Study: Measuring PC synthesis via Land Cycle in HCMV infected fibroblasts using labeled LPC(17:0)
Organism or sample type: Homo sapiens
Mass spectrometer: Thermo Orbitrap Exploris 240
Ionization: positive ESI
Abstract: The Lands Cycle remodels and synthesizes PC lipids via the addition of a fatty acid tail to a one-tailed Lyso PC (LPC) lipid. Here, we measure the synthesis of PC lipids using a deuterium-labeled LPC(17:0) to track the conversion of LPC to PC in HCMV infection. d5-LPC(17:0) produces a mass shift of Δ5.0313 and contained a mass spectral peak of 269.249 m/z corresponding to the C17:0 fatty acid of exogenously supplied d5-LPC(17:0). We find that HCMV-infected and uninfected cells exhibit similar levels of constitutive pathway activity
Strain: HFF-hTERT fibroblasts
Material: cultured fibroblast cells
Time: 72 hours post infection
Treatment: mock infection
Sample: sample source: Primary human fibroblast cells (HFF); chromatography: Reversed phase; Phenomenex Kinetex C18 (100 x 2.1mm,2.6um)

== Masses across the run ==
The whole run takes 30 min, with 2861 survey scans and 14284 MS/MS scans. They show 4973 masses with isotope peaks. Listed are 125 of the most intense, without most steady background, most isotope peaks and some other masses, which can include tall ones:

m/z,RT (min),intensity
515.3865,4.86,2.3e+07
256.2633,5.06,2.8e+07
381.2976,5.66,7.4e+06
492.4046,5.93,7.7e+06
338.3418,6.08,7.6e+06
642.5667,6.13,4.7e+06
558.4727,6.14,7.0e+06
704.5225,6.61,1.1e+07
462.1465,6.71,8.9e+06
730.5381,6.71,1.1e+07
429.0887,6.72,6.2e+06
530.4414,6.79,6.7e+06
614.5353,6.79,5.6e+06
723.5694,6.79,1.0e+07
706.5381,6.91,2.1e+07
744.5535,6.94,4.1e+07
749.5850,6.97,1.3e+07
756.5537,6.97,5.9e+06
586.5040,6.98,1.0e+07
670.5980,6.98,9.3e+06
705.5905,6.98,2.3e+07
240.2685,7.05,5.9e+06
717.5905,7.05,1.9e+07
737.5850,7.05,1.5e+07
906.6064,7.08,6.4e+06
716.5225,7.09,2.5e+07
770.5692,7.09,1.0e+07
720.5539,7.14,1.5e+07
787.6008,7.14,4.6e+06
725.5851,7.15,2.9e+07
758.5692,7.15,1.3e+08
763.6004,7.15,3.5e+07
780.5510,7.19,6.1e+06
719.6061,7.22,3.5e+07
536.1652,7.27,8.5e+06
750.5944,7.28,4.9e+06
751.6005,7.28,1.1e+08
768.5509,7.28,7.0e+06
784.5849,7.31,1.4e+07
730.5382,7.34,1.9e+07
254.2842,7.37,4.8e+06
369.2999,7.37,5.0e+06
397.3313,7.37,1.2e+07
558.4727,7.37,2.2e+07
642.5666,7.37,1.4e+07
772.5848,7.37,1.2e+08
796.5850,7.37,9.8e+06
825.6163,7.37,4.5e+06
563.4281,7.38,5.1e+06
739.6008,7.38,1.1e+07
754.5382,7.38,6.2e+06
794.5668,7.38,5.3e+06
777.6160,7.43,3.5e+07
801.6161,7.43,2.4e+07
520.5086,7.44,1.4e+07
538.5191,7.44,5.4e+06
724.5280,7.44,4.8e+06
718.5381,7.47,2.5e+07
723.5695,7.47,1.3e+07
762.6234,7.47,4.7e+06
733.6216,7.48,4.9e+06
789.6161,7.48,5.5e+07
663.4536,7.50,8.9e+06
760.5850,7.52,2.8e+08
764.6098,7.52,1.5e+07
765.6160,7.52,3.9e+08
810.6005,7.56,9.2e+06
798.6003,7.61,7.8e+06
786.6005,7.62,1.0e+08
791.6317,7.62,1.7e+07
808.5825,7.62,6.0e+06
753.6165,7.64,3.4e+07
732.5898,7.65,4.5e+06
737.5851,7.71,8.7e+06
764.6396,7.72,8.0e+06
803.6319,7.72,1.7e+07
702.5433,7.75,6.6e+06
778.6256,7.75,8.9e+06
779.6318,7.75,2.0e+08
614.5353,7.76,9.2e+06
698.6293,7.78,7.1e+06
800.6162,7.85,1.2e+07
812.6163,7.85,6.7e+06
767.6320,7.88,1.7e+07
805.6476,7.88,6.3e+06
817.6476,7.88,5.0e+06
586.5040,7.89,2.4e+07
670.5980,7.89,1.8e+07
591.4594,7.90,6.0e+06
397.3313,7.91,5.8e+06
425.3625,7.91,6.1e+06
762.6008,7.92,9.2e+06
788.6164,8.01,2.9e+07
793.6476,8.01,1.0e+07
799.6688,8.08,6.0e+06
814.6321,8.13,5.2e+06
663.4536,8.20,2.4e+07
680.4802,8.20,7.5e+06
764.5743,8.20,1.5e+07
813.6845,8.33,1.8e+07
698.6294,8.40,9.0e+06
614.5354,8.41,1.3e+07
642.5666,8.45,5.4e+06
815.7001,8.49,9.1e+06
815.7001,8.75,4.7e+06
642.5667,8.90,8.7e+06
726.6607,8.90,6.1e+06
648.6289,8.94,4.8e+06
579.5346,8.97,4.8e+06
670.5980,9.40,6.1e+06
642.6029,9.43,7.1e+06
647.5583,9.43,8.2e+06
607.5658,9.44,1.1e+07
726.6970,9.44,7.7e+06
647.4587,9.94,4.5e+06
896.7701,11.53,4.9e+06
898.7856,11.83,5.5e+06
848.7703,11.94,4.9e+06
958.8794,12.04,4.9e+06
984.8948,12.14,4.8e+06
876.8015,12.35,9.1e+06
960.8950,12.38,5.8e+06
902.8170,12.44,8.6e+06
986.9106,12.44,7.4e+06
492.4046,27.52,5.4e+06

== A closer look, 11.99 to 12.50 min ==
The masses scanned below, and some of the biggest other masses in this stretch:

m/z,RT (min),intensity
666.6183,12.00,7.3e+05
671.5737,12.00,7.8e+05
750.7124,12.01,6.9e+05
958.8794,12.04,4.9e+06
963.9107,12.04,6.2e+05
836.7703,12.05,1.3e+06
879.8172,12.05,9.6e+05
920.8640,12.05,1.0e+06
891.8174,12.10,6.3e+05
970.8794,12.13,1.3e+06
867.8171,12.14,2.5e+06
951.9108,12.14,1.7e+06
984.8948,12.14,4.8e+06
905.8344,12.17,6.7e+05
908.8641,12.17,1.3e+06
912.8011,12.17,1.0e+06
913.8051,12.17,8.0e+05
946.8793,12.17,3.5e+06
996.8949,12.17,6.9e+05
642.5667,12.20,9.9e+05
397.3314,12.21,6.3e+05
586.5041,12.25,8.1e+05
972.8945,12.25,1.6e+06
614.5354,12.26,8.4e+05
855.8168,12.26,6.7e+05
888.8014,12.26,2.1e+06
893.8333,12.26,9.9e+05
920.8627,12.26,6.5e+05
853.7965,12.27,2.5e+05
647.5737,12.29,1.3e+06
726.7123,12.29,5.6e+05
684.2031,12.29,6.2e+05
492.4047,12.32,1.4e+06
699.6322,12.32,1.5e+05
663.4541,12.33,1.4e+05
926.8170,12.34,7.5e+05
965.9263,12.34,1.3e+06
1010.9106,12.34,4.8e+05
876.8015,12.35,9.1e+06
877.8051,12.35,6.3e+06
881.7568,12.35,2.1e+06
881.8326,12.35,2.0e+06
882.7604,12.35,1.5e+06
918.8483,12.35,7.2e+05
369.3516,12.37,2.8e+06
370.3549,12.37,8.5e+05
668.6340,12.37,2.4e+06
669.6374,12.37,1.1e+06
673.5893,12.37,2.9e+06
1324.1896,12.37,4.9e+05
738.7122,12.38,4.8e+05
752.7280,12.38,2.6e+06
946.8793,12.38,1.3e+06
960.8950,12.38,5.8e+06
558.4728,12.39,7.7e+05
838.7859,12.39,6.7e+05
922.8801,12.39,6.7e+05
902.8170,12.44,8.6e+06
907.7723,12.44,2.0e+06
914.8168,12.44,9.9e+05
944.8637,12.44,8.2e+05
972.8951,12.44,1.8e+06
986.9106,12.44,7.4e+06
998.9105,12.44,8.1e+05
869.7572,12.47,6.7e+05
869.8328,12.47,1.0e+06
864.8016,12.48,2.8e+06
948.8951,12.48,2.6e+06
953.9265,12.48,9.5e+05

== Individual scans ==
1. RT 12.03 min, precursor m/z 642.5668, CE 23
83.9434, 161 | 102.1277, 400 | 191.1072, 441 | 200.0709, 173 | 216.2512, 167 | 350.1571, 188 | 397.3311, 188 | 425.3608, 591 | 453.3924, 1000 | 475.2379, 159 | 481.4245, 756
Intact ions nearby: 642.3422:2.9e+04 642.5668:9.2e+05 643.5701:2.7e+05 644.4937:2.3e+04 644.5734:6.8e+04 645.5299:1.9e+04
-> Composition C38H76NO6+; not identified further.
Peaks: 481.4245: C30H57O4+; 453.3924: C28H53O4+; 397.3311: C24H45O4+; 191.1072: C12H15O2+

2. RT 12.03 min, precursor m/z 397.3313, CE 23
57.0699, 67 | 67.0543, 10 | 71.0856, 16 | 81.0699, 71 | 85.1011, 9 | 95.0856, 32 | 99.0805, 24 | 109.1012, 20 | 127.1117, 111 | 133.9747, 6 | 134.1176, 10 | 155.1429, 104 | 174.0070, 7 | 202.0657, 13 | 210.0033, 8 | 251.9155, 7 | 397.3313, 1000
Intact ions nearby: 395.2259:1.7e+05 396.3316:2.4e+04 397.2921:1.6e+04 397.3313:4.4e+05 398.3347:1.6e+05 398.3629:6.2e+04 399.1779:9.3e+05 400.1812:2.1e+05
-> Composition C24H45O4+; not identified further.
Peaks: 397.3313: C24H45O4+ precursor; 155.1429: C10H19O+; 127.1117: C8H15O+; 109.1012: C8H13+; 99.0805: C6H11O+; 95.0856: C7H11+; 85.1011: C6H13+; 81.0699: C6H9+; 71.0856: C5H11+; 67.0543: C5H7+; 57.0699: C4H9+
Ranked candidates for C24H46O5 [M+H-H2O]+: 0.18 [2-(hydroxymethyl)-2-(octanoyloxymethyl)butyl] decanoate, CCCCCCCCCC(=O)OCC(CC)(CO)COC(=O)CCCCCCC; 0.82 other

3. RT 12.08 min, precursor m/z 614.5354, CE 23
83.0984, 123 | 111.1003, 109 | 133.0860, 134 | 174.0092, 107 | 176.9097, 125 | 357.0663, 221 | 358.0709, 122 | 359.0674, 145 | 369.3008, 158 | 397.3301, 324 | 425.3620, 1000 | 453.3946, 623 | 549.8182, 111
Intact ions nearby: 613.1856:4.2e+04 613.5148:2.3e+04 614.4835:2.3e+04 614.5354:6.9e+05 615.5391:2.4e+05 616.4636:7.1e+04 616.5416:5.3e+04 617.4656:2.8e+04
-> Ion C36H72NO6+, likely [M+NH4]+ of C36H68O6; structure open. Likely class: Glycerolipids.
Peaks: 453.3946: C28H53O4+; 425.3620: C26H49O4+; 397.3301: C24H45O4+; 369.3008: C22H41O4+

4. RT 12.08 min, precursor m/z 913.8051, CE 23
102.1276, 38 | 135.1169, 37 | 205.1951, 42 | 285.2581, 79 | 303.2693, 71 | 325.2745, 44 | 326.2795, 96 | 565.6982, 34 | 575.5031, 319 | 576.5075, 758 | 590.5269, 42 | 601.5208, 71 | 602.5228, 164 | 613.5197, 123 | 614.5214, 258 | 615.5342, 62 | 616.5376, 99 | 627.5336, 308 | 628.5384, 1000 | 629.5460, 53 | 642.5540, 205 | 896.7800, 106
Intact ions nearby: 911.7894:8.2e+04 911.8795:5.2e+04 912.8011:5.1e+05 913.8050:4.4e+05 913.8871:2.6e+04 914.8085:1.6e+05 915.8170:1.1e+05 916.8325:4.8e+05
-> Composition C58H106NO6+; not identified further. What was isolated is the M+1 isotope of that ion.

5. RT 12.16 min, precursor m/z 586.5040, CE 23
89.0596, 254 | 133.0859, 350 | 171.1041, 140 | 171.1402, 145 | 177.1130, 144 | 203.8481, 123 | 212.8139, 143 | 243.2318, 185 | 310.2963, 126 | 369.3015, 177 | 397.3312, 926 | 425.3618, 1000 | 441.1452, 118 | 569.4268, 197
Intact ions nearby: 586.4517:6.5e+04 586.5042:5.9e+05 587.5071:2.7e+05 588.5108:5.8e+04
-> Best ion formula, uncertain: C34H68NO6+.
Peaks: 425.3618: C26H49O4+; 397.3312: C24H45O4+; 243.2318: C15H31O2+; 171.1041: C12H13N+•

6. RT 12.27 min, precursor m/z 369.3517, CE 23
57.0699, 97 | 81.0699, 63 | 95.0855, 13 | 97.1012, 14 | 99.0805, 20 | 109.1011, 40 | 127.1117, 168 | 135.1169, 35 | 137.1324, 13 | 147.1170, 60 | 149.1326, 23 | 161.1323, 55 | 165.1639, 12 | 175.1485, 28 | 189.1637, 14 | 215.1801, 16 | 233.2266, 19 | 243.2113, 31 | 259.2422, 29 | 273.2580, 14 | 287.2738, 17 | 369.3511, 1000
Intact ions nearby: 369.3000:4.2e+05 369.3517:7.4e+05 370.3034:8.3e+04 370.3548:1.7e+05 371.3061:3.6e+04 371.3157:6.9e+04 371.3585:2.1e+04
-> Composition C27H45+; not identified further.
Peaks: 369.3511: C27H45+ precursor; 287.2738: C21H35+ (loss of C6H10); 273.2580: C20H33+ (loss of C7H12); 259.2422: C19H31+; 243.2113: C18H27+; 233.2266: C17H29+; 215.1801: C16H23+; 189.1637: C14H21+; 175.1485: C13H19+; 165.1639: C12H21+; 161.1323: C12H17+; 149.1326: C11H17+; 147.1170: C11H15+; 137.1324: C10H17+; 135.1169: C10H15+; 109.1011: C8H13+; 97.1012: C7H13+; 95.0855: C7H11+; 81.0699: C6H9+; 57.0699: C4H9+

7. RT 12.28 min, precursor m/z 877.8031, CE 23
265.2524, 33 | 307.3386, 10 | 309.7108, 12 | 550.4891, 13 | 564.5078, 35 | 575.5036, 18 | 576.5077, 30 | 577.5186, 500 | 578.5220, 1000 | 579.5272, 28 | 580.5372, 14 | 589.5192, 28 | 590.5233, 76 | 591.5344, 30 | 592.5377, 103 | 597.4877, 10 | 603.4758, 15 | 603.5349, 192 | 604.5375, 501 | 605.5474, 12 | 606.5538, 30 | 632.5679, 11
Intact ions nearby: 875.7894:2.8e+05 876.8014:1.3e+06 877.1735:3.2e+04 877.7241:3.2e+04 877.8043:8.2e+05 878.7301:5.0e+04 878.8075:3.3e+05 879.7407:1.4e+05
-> Composition C55H106NO6+; not identified further. What was isolated is the M+1 isotope of that ion.

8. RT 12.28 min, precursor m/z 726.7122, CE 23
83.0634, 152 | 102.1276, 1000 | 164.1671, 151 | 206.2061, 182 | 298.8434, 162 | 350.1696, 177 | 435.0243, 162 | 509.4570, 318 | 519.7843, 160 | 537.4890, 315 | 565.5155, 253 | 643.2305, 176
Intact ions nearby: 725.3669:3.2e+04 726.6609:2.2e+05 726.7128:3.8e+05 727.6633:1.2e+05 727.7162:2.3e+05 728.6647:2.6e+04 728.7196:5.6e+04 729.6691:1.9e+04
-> Best ion formula, uncertain: C49H92NO2+. A better scan would help confirm this.

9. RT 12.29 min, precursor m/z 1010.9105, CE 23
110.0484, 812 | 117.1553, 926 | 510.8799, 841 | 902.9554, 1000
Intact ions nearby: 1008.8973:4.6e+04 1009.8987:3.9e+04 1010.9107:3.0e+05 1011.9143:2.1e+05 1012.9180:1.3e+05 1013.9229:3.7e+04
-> Best ion formula, uncertain: C65H120NO6+. A better scan would help confirm this. Some main peaks are unassigned, so the spectrum may be mixed.

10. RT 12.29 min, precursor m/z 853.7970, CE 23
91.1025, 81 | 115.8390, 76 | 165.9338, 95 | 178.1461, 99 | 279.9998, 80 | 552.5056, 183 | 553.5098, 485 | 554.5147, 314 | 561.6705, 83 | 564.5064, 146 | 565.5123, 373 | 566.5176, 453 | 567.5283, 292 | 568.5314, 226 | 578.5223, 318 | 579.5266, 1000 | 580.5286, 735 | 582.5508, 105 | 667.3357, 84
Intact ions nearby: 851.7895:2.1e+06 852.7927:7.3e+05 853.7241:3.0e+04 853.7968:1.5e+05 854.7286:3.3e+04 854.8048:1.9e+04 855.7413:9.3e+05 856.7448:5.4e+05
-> Best ion formula, uncertain: C52H105N2O6+. This ion alone may not settle the call.

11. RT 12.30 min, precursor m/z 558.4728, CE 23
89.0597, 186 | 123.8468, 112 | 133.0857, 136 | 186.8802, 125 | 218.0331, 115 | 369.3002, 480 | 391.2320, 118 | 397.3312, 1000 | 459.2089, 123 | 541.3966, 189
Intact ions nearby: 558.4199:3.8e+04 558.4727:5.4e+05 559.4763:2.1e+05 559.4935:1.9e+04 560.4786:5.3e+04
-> Best ion formula, uncertain: C32H64NO6+.
Peaks: 397.3312: C24H45O4+; 369.3002: C22H41O4+

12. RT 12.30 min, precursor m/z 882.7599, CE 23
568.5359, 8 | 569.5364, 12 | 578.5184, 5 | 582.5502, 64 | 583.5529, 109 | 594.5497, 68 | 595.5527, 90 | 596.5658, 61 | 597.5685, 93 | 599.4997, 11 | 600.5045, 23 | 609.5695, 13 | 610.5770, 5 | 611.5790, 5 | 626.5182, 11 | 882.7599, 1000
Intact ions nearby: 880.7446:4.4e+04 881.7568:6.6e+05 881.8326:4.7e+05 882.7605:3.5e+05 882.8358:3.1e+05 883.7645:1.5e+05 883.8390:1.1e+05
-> Composition C55H102NaO6+; not identified further. What was isolated is the M+1 isotope of that ion.

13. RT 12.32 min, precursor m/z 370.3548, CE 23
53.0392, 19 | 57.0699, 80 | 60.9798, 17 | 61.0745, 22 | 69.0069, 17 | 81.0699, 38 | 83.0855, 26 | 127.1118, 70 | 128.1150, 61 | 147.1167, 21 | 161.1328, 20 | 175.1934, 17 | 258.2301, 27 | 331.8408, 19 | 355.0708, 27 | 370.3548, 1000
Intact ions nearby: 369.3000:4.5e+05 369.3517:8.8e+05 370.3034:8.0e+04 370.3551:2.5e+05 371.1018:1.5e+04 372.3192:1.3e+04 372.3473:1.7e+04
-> Composition C27H45+; not identified further. What was isolated is the M+1 isotope of that ion.

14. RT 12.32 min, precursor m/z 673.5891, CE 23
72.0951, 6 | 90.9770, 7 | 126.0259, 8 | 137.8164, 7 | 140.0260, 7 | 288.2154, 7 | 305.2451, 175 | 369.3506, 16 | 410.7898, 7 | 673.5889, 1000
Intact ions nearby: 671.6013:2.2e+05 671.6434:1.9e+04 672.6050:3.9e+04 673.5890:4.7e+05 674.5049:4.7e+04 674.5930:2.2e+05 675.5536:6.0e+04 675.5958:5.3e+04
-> Ranked ion formulas (unconfirmed): C45H78NaO2+, score 0.26. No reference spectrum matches.

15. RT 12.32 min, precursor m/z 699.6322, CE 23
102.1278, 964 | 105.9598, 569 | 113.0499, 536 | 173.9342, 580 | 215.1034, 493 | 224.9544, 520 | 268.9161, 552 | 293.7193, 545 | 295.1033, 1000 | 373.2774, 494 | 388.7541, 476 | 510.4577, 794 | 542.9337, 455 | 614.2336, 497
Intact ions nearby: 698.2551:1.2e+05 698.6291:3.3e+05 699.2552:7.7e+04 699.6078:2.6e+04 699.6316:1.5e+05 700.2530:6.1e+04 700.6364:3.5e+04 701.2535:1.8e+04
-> Best ion formula, uncertain: C42H84NO6+. What was isolated is the M+1 isotope of that ion. The spectrum may be mixed.

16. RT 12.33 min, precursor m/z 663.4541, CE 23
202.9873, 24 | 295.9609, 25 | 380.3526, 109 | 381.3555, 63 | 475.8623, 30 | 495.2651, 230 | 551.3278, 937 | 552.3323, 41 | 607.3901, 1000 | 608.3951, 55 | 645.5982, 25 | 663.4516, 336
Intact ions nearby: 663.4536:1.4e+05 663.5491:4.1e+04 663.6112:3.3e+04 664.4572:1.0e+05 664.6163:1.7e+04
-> Likely Tris(2,4-di-tert-butylphenyl)phosphate, CC(C)(C)c1ccc(OP(=O)(Oc2ccc(C(C)(C)C)cc2C(C)(C)C)Oc2ccc(C(C)(C)C)cc2C(C)(C)C)c(C(C)(C)C)c1 (C42H63O4P, [M+H]+).
Peaks: 663.4516: C42H64O4P+ precursor; 607.3901: C38H56O4P+ (loss of C4H8); 551.3278: C34H48O4P+; 495.2651: C30H40O4P+
Ranked candidates for C42H63O4P [M+H]+: 0.78 Tris(2,4-di-tert-butylphenyl)phosphate, CC(C)(C)c1ccc(OP(=O)(Oc2ccc(C(C)(C)C)cc2C(C)(C)C)Oc2ccc(C(C)(C)C)cc2C(C)(C)C)c(C(C)(C)C)c1; 0.22 other

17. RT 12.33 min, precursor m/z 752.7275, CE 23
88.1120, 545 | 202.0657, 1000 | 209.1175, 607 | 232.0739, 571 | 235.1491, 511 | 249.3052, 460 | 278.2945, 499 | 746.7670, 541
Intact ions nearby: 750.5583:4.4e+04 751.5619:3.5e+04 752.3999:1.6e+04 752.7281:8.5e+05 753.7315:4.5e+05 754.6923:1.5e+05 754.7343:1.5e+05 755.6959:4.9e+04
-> Best ion formula, uncertain: C51H94NO2+. A better scan would help confirm this.

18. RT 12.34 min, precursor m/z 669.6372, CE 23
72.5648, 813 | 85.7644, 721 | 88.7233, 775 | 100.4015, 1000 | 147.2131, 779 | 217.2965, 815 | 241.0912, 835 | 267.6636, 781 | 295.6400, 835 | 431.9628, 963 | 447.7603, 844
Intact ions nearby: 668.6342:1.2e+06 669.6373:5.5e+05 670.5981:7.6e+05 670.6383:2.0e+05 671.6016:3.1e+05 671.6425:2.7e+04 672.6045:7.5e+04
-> Best ion formula, uncertain: C45H82NO2+. What was isolated is the M+1 isotope of that ion.

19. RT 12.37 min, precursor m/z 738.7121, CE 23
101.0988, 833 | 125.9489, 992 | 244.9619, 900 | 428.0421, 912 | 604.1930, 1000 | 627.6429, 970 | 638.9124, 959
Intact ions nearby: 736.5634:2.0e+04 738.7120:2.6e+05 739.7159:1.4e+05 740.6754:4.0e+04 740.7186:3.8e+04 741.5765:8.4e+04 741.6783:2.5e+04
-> Best ion formula, uncertain: C50H92NO2+. A better scan would help confirm this. Some main peaks are unassigned, so the spectrum may be mixed.

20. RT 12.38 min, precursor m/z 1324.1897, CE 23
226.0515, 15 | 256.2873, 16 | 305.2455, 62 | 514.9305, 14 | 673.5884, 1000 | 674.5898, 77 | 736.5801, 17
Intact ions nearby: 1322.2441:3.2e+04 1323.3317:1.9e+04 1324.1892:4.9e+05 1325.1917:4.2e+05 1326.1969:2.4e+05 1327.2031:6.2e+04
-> Best ion formula, uncertain: C90H156NaO4+. Some main peaks are unassigned, so the spectrum may be mixed.

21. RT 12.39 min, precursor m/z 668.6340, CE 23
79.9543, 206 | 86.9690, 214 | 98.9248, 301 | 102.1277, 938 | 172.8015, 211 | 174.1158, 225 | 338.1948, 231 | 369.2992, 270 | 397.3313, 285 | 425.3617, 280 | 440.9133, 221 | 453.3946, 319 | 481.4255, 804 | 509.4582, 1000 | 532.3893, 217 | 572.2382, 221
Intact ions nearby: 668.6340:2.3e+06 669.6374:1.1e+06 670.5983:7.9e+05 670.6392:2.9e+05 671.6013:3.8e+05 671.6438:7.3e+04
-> Composition C45H82NO2+; not identified further. A better scan would help confirm this.

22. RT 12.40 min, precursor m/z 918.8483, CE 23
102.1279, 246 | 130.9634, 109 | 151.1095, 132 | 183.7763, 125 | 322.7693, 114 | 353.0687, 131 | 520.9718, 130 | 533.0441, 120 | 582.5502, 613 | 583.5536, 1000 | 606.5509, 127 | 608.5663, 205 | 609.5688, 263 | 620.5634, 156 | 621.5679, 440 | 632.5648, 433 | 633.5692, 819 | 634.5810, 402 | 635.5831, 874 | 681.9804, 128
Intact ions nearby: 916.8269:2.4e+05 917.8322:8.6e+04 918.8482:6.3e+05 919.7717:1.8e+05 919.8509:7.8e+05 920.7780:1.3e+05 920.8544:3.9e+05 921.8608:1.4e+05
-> Best ion formula, uncertain: C58H112NO6+. A better scan would help confirm this.
Peaks: 633.5692: C40H75NO4+•

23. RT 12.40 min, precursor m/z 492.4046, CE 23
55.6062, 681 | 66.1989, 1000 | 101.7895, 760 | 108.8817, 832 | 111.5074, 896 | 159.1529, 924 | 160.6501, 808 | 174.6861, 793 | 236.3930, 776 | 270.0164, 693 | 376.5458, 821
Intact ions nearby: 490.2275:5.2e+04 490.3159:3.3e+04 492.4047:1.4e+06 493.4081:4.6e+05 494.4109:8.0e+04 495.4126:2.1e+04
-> Best ion formula, uncertain: C30H54NO4+. A better scan would help confirm this. Some main peaks are unassigned, so the spectrum may be mixed.

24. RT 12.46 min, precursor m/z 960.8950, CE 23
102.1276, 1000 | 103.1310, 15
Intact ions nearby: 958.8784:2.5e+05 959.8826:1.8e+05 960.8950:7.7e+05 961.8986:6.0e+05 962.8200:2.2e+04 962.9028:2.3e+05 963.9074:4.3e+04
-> Best ion formula, uncertain: C61H118NO6+.

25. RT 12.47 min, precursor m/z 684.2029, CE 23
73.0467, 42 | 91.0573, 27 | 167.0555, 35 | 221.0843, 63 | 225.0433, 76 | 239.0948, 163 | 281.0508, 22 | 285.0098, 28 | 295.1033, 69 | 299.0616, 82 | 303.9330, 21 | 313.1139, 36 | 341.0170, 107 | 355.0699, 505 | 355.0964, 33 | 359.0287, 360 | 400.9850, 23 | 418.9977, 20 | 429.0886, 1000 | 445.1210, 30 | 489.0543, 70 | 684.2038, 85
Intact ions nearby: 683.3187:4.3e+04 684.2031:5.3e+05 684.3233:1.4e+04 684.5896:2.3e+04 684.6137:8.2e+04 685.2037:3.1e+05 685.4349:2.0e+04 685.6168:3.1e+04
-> Likely siloxane background ion.

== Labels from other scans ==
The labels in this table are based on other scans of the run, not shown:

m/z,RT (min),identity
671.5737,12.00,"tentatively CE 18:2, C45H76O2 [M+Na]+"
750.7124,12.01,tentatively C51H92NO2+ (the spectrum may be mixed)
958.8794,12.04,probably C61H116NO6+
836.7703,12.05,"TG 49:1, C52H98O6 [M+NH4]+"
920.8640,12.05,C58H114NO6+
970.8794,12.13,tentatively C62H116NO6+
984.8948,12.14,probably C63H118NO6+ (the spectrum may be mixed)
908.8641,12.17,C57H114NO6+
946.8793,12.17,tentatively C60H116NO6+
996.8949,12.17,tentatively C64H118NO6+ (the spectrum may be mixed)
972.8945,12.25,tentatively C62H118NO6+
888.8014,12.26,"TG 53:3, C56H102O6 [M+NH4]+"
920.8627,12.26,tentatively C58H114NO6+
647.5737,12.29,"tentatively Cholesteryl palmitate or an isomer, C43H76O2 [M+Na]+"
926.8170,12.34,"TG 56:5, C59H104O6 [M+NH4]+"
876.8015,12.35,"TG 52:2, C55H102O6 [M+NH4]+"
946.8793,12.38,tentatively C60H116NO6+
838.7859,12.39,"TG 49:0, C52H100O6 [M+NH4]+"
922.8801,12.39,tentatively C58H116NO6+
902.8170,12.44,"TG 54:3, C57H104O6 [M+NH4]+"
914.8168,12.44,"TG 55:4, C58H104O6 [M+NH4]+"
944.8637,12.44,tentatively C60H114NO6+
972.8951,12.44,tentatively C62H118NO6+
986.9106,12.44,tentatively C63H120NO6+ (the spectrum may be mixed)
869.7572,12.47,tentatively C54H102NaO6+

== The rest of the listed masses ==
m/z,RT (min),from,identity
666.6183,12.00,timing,probably [M+NH4]+ of the molecule that gives 671.5737 (tentatively CE 18:2)
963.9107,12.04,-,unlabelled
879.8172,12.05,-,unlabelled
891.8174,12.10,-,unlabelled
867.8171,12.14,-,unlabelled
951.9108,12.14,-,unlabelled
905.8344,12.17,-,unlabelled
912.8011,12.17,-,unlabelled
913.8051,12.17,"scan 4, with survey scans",probably an isotope peak of 912.8011
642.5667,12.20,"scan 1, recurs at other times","C38H76NO6+ (perhaps background, or a peak's tail)"
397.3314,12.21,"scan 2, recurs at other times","C24H45O4+ (perhaps background, or a peak's tail)"
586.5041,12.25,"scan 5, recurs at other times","tentatively C34H68NO6+ (perhaps background, or a peak's tail)"
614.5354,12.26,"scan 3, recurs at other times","probably C36H68O6 [M+NH4]+ (perhaps background, or a peak's tail)"
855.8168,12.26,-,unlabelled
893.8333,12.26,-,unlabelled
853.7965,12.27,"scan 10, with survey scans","probably an isotope peak of 850.7858, and not the ion that its scan alone suggests"
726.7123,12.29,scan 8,tentatively C49H92NO2+
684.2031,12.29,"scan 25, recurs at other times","probably a siloxane background ion (perhaps background, or a peak's tail)"
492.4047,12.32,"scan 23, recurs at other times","tentatively C30H54NO4+ (the spectrum may be mixed) (perhaps background, or a peak's tail)"
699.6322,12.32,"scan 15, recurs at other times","perhaps an isotope peak of C42H84NO6+ (perhaps background, or a peak's tail)"
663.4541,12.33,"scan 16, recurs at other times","likely Tris(2,4-di-tert-butylphenyl)phosphate, C42H63O4P [M+H]+, usually a lab contaminant (perhaps background, or a peak's tail)"
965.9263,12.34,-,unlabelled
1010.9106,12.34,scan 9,tentatively C65H120NO6+ (the spectrum may be mixed)
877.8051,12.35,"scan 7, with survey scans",probably an isotope peak of 876.8015
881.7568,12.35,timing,probably [M+Na]+ of the molecule that gives 876.8015 (TG 52:2)
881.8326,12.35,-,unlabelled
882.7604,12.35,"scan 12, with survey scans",probably an isotope peak of 881.7568
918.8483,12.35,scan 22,tentatively C58H112NO6+
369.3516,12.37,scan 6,C27H45+
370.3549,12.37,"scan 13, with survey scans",probably an isotope peak of 369.3516
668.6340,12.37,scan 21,"probably C45H82NO2+, which with 673.5893 and 1324.1896 fits [M+NH4]+ of C45H78O2"
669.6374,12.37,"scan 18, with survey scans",probably an isotope peak of 668.6340
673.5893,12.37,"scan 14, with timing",probably [M+Na]+ of the molecule that gives 668.6340 (C45H78O2)
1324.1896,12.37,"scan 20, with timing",probably [2M+Na]+ of the molecule that gives 668.6340 (C45H78O2)
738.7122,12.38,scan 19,tentatively C50H92NO2+ (the spectrum may be mixed)
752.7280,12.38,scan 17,tentatively C51H94NO2+
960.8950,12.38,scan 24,tentatively C61H118NO6+
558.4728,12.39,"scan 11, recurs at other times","tentatively C32H64NO6+ (perhaps background, or a peak's tail)"
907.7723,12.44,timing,probably [M+Na]+ of the molecule that gives 902.8170 (TG 54:3)
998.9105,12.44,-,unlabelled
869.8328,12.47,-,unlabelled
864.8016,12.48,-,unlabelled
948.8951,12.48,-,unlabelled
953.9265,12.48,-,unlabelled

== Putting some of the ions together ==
- At 12.00 min, 2 masses probably come from one molecule, tentatively CE 18:2 (C45H76O2): 671.5737 [M+Na]+ and 666.6183 [M+NH4]+.
- At 12.35 min, 2 masses probably come from one molecule, TG 52:2 (C55H102O6): 876.8015 [M+NH4]+ and 881.7568 [M+Na]+.
- At 12.37 min, 3 masses probably come from one molecule, C45H78O2: 668.6340 [M+NH4]+, 673.5893 [M+Na]+ and 1324.1896 [2M+Na]+.
- At 12.44 min, 2 masses probably come from one molecule, TG 54:3 (C57H104O6): 902.8170 [M+NH4]+ and 907.7723 [M+Na]+.